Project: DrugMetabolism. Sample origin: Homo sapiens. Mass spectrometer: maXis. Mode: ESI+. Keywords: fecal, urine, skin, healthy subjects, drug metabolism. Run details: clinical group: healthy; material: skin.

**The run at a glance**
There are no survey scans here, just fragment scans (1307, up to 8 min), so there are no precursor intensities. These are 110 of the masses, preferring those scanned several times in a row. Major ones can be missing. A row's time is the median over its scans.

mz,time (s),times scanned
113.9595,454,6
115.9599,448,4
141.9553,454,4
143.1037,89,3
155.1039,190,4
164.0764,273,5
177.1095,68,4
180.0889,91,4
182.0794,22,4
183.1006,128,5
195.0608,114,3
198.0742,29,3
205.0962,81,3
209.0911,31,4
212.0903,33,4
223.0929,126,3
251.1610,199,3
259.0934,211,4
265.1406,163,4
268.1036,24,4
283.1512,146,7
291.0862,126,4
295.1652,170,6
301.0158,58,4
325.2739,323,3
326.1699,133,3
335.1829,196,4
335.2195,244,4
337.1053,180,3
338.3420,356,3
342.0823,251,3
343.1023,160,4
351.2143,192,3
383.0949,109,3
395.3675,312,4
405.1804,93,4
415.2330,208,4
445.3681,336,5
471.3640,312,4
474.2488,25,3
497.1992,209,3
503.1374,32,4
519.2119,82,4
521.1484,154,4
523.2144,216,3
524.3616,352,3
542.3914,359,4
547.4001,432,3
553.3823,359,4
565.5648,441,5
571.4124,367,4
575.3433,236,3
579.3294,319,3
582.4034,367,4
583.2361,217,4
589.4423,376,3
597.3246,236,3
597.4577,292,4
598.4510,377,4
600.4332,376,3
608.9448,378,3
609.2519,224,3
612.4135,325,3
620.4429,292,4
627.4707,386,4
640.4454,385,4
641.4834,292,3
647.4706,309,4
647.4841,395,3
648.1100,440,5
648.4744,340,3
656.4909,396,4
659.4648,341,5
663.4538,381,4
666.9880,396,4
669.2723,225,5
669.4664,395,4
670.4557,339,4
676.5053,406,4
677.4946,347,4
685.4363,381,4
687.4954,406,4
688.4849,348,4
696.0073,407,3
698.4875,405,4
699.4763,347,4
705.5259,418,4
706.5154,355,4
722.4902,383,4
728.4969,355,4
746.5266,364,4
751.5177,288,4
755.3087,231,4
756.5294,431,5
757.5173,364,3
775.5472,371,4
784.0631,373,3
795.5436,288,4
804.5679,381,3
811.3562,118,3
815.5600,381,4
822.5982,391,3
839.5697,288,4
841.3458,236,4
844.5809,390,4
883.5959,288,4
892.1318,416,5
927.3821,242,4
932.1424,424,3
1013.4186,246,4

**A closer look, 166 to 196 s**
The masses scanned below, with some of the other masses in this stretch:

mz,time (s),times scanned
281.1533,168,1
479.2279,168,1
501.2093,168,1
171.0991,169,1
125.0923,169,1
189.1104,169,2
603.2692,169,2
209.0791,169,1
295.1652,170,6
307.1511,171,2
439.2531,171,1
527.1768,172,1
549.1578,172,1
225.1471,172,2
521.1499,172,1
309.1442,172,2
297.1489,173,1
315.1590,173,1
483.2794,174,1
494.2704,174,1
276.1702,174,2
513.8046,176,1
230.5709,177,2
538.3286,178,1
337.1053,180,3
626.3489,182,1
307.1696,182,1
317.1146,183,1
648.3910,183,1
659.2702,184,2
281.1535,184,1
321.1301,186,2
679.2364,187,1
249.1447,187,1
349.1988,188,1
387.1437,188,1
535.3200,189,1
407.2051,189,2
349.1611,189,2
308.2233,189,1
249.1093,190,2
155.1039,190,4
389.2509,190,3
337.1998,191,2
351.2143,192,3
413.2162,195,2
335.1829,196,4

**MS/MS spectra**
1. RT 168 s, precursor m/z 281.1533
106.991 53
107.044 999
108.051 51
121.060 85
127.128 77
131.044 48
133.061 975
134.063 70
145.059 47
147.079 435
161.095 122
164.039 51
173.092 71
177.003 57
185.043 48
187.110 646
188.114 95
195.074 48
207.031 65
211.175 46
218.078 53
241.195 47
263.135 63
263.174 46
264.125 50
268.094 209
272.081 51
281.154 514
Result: Tentative composition C19H21O2+. A better scan would help confirm this. Some main peaks are unassigned, so the spectrum may be mixed.

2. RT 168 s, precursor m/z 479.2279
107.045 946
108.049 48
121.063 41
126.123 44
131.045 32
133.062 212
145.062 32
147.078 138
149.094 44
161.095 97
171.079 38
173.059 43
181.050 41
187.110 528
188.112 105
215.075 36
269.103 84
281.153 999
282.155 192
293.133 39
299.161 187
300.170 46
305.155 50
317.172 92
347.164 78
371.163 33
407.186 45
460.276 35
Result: Tentatively OCC1OC(OC(CCc2ccc(O)cc2)CC(O)CCc2ccc(O)cc2)C(O)C(O)C1O or a related isomer (C25H34O9, [M+H]+).
Peak formulas, by exact mass:
  m/z 121.063 C8H9O+
  m/z 149.094 C10H13O+
  m/z 161.095 C11H13O+
  m/z 173.059 C11H9O2+
  m/z 181.050 C9H9O4+
  m/z 187.110 C13H15O+
  m/z 269.103 C13H17O6+
  m/z 281.153 C19H21O2+ (C6H14O7 lost)
  m/z 299.161 C19H23O3+ (C6H12O6 lost)
  m/z 305.155 C14H25O7+ (C11H10O2 lost)
  m/z 317.172 C19H25O4+ (C6H10O5 lost)
  m/z 347.164 C23H23O3+
  m/z 407.186 C25H27O5+
Chance of each structure for C25H34O9 [M+H]+:
  OCC1OC(OC(CCc2ccc(O)cc2)CC(O)CCc2ccc(O)cc2)C(O)C(O)C1O (0.32)
  OCC1OC(OC(CCc2ccc(O)cc2)C(O)CCCc2ccc(O)cc2)C(O)C(O)C1O (0.04)
  something else (0.64)

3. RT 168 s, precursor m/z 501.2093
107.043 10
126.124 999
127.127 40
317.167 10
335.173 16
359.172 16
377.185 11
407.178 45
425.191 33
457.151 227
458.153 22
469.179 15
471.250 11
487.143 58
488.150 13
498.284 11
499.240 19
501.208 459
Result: Elutes with scan 2, and the two masses fit one molecule, C25H34O9, as [M+H]+ there and [M+Na]+ here. That would make the ion C25H34NaO9+.

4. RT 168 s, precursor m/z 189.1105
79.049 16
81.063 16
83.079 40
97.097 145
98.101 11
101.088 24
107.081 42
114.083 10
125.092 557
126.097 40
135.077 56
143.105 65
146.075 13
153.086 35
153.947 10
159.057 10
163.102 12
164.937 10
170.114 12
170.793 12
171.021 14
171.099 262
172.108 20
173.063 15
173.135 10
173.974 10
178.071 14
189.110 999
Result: Composition C9H17O4+; not identified further. A better scan would help confirm this.

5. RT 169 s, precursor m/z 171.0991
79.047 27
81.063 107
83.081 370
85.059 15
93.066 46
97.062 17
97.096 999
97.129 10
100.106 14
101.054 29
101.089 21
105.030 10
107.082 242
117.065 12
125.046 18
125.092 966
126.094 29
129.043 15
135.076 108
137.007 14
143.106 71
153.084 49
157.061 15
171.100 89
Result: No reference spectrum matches. No confident formula. Precursor loses 2 H2O to 135.076, CH2O2 to 125.092, CH2O2 + H2O to 107.082.

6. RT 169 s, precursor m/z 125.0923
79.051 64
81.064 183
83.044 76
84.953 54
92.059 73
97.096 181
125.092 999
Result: Tentative composition C6H14NaO+. A better scan would help confirm this.

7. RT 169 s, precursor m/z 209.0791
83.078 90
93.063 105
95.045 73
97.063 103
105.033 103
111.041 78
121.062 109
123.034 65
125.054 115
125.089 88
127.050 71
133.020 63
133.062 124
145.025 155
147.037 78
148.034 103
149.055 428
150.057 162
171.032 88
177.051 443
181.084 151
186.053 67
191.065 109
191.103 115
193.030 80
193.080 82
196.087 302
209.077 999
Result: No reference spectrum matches. No confident formula. Precursor loses CO to 181.084, CH4O to 177.051.

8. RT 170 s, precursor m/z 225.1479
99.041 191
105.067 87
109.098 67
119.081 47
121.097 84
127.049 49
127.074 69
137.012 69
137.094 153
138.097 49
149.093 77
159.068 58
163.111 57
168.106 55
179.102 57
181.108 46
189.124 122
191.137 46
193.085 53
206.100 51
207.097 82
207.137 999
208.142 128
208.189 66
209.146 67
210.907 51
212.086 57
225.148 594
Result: Tentative composition C13H21O3+.
Peak formulas, by exact mass:
  m/z 127.074 C7H11O2+ (C6H10O lost)
  m/z 163.111 C11H15O+ (C2H6O2 lost)
  m/z 207.137 C13H19O2+ (H2O lost)
  m/z 225.148 C13H21O3+ precursor

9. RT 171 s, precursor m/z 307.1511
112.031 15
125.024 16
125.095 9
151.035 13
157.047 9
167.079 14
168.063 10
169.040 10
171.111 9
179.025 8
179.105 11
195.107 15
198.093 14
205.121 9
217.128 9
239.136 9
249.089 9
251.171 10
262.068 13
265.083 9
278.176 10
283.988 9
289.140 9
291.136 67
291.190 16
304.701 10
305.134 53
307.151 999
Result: Tentative composition C15H24NaO5+. A better scan would help confirm this.

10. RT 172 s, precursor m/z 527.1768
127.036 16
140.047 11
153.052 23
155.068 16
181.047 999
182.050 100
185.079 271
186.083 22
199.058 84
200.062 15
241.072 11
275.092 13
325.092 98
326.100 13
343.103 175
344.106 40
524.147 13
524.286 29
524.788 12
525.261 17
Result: Tentatively COc1cc(C(=O)OCC2OC(Oc3cc(OC)c(OC)c(OC)c3)C(O)C(O)C2O)cc(OC)c1O or a related isomer (C24H30O13, [M+H]+).
Peak formulas, by exact mass:
  m/z 181.047 C9H9O4+
  m/z 185.079 C9H13O4+
  m/z 199.058 C9H11O5+
  m/z 325.092 C15H17O8+
  m/z 343.103 C15H19O9+ (C9H12O4 lost)
Chance of each structure for C24H30O13 [M+H]+:
  COc1cc(C(=O)OCC2OC(Oc3cc(OC)c(OC)c(OC)c3)C(O)C(O)C2O)cc(OC)c1O (0.12)
  COc1cc(OC)c(OC2OC(COC(=O)c3cc(OC)c(O)c(OC)c3)C(O)C(O)C2O)c(OC)c1 (in silico) (0.04)
  something else (0.84)

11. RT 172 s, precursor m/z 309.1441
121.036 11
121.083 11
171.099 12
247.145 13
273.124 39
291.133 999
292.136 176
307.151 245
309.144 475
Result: C15H21N2O5+; most likely C15H20N2O5 as [M+H]+. No structure assigned.
Peak formulas, by exact mass:
  m/z 291.133 C15H19N2O4+ (H2O lost)
  m/z 309.144 C15H21N2O5+ precursor

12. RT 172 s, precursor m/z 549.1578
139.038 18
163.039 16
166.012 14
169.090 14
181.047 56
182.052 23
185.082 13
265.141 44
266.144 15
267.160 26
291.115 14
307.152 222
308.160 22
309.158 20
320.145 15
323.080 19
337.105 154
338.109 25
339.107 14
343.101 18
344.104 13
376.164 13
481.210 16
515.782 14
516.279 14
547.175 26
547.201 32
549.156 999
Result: Elutes with scan 10, and together they fit one molecule, C24H30O13, as [M+H]+ there and [M+Na]+ here. The ion is then C24H30NaO13+.
Peak formulas, by exact mass:
  m/z 139.038 C7H7O3+
  m/z 163.039 C9H7O3+
  m/z 267.160 C15H23O4+
  m/z 323.080 C8H19O13+
  m/z 337.105 C18H18NaO5+
  m/z 549.156 C24H30NaO13+ precursor

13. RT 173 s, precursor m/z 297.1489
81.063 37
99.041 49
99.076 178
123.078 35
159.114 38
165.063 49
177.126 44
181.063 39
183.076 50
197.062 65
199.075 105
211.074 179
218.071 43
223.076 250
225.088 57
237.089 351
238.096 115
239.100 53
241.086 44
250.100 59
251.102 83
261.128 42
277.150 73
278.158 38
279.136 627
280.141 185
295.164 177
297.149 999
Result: C19H21O3+; most likely C19H20O3 as [M+H]+. No structure assigned.
Peak formulas, by exact mass:
  m/z 177.126 C12H17O+ (C7H4O2 lost)
  m/z 181.063 C13H9O+ (C6H12O2 lost)
  m/z 199.075 C13H11O2+ (C6H10O lost)
  m/z 211.074 C14H11O2+ (C5H10O lost)
  m/z 223.076 C15H11O2+ (C4H10O lost)
  m/z 225.088 C15H13O2+ (C4H8O lost)
  m/z 237.089 C16H13O2+ (C3H8O lost)
  m/z 241.086 C15H13O3+ (C4H8 lost)
  m/z 261.128 C19H17O+ (2 H2O lost)
  m/z 279.136 C19H19O2+ (H2O lost)
  m/z 297.149 C19H21O3+ precursor

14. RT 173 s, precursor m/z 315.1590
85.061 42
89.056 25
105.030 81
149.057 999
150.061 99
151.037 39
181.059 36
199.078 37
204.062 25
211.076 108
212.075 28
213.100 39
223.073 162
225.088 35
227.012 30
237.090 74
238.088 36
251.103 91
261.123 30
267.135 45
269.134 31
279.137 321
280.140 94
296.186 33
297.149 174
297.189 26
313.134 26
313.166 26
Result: Composition C19H23O4+; not identified further. A better scan would help confirm this. Some main peaks are unassigned, so the spectrum may be mixed.

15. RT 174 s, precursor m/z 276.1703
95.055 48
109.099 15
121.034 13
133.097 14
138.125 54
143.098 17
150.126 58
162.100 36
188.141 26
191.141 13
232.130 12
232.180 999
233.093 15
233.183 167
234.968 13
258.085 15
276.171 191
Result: Composition C15H22N3O2+; not identified further. A better scan would help confirm this.
Peak formulas, by exact mass:
  m/z 150.126 C10H16N+ (C5H6N2O2 lost)
  m/z 232.180 C14H22N3+ (CO2 lost)
  m/z 276.171 C15H22N3O2+ precursor
Chance of each structure for C15H21N3O2 [M+H]+:
  CCCCCc1cccn1C(Cc1cnc[nH]1)C(=O)O (in silico) (0.10)
  something else (0.90)

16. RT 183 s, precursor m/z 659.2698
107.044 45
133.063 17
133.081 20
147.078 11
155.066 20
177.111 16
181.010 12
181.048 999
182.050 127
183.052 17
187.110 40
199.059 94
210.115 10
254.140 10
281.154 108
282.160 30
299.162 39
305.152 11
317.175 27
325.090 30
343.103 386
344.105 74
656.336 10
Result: Composition C34H43O13+; not identified further.
Peak formulas, by exact mass:
  m/z 181.048 C9H9O4+
  m/z 199.059 C9H11O5+
  m/z 281.154 C19H21O2+
  m/z 343.103 C15H19O9+

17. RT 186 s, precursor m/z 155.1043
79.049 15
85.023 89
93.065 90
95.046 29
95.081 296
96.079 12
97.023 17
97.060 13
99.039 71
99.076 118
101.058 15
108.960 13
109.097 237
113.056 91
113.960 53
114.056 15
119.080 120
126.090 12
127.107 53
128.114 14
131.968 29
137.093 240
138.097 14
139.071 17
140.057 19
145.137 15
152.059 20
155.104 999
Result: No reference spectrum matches. No confident formula. Precursor loses H2O to 137.093.

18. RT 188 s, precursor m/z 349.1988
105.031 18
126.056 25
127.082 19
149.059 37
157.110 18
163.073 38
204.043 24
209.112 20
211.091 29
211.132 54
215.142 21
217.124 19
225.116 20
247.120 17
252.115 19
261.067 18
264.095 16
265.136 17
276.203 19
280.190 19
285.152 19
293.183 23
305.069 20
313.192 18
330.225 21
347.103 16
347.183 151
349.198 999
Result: Composition C20H29O5+; not identified further. A better scan would help confirm this.

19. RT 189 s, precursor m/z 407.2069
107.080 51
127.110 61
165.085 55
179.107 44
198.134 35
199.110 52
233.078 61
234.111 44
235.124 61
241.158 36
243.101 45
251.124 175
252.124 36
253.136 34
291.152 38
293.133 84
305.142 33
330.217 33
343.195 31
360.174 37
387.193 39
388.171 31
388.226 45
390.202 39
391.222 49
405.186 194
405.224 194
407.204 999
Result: Tentative composition C22H31O7+. A better scan would help confirm this.

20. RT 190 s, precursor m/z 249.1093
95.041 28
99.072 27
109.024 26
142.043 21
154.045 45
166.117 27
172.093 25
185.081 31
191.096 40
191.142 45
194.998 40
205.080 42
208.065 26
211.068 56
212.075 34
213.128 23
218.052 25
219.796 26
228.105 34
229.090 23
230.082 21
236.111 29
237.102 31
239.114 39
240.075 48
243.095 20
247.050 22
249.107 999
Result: Composition C12H18NaO4+; not identified further. This ion alone may not settle the call.

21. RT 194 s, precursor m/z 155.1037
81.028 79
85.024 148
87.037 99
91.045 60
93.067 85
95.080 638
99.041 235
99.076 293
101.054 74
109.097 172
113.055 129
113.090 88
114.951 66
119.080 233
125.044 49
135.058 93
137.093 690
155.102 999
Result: Tentative composition C7H16NaO2+. A better scan would help confirm this.

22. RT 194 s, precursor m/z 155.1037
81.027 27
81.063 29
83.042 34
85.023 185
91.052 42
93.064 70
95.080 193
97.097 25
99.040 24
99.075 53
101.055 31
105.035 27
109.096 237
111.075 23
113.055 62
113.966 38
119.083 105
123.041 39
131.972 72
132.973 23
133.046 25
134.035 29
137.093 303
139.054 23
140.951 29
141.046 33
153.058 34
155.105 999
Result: Tentative composition C7H16NaO2+. A better scan would help confirm this.

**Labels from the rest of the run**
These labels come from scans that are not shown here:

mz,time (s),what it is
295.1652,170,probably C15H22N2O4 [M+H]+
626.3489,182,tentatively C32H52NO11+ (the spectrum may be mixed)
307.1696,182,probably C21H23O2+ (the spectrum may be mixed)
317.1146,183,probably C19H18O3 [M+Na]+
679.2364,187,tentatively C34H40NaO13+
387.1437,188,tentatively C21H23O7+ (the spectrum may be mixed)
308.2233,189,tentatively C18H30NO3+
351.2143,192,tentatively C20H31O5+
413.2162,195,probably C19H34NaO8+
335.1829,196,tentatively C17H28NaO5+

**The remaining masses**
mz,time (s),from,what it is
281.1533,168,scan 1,tentatively C19H21O2+ (the spectrum may be mixed)
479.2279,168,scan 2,"tentatively OCC1OC(OC(CCc2ccc(O)cc2)CC(O)CCc2ccc(O)cc2)C(O)C(O)C1O or an isomer, C25H34O9 [M+H]+"
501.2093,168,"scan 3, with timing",probably [M+Na]+ of the molecule that gives 479.2279 (C25H34O9)
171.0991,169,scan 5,unknown
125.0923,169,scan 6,tentatively C6H14NaO+
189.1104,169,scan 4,probably C9H17O4+
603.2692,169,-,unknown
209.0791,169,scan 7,unknown
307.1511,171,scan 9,tentatively C15H24NaO5+
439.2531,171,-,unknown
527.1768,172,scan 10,"tentatively COc1cc(C(=O)OCC2OC(Oc3cc(OC)c(OC)c(OC)c3)C(O)C(O)C2O)cc(OC)c1O or an isomer, C24H30O13 [M+H]+"
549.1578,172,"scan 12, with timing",probably [M+Na]+ of the molecule that gives 527.1768 (C24H30O13)
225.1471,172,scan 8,tentatively C13H21O3+
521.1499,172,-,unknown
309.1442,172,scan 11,probably C15H20N2O5 [M+H]+
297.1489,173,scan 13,probably C19H20O3 [M+H]+
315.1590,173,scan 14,probably C19H23O4+ (the spectrum may be mixed)
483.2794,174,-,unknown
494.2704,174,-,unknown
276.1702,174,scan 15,probably C15H22N3O2+
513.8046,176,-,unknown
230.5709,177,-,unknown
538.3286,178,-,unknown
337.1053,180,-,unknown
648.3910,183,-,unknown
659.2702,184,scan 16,C34H43O13+
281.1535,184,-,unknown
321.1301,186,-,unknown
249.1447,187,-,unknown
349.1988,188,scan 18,probably C20H29O5+
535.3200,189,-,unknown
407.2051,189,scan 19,tentatively C22H31O7+
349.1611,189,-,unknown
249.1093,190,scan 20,probably C12H18NaO4+
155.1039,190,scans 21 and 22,tentatively C7H16NaO2+
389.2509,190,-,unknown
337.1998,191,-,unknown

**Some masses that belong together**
- At 168 s, 2 masses probably come from one molecule, tentatively OCC1OC(OC(CCc2ccc(O)cc2)CC(O)CCc2ccc(O)cc2)C(O)C(O)C1O or an isomer (C25H34O9): 479.2279 [M+H]+ and 501.2093 [M+Na]+.
- At 172 s, 2 masses probably come from one molecule, tentatively COc1cc(C(=O)OCC2OC(Oc3cc(OC)c(OC)c(OC)c3)C(O)C(O)C2O)cc(OC)c1O or an isomer (C24H30O13): 527.1768 [M+H]+ and 549.1578 [M+Na]+.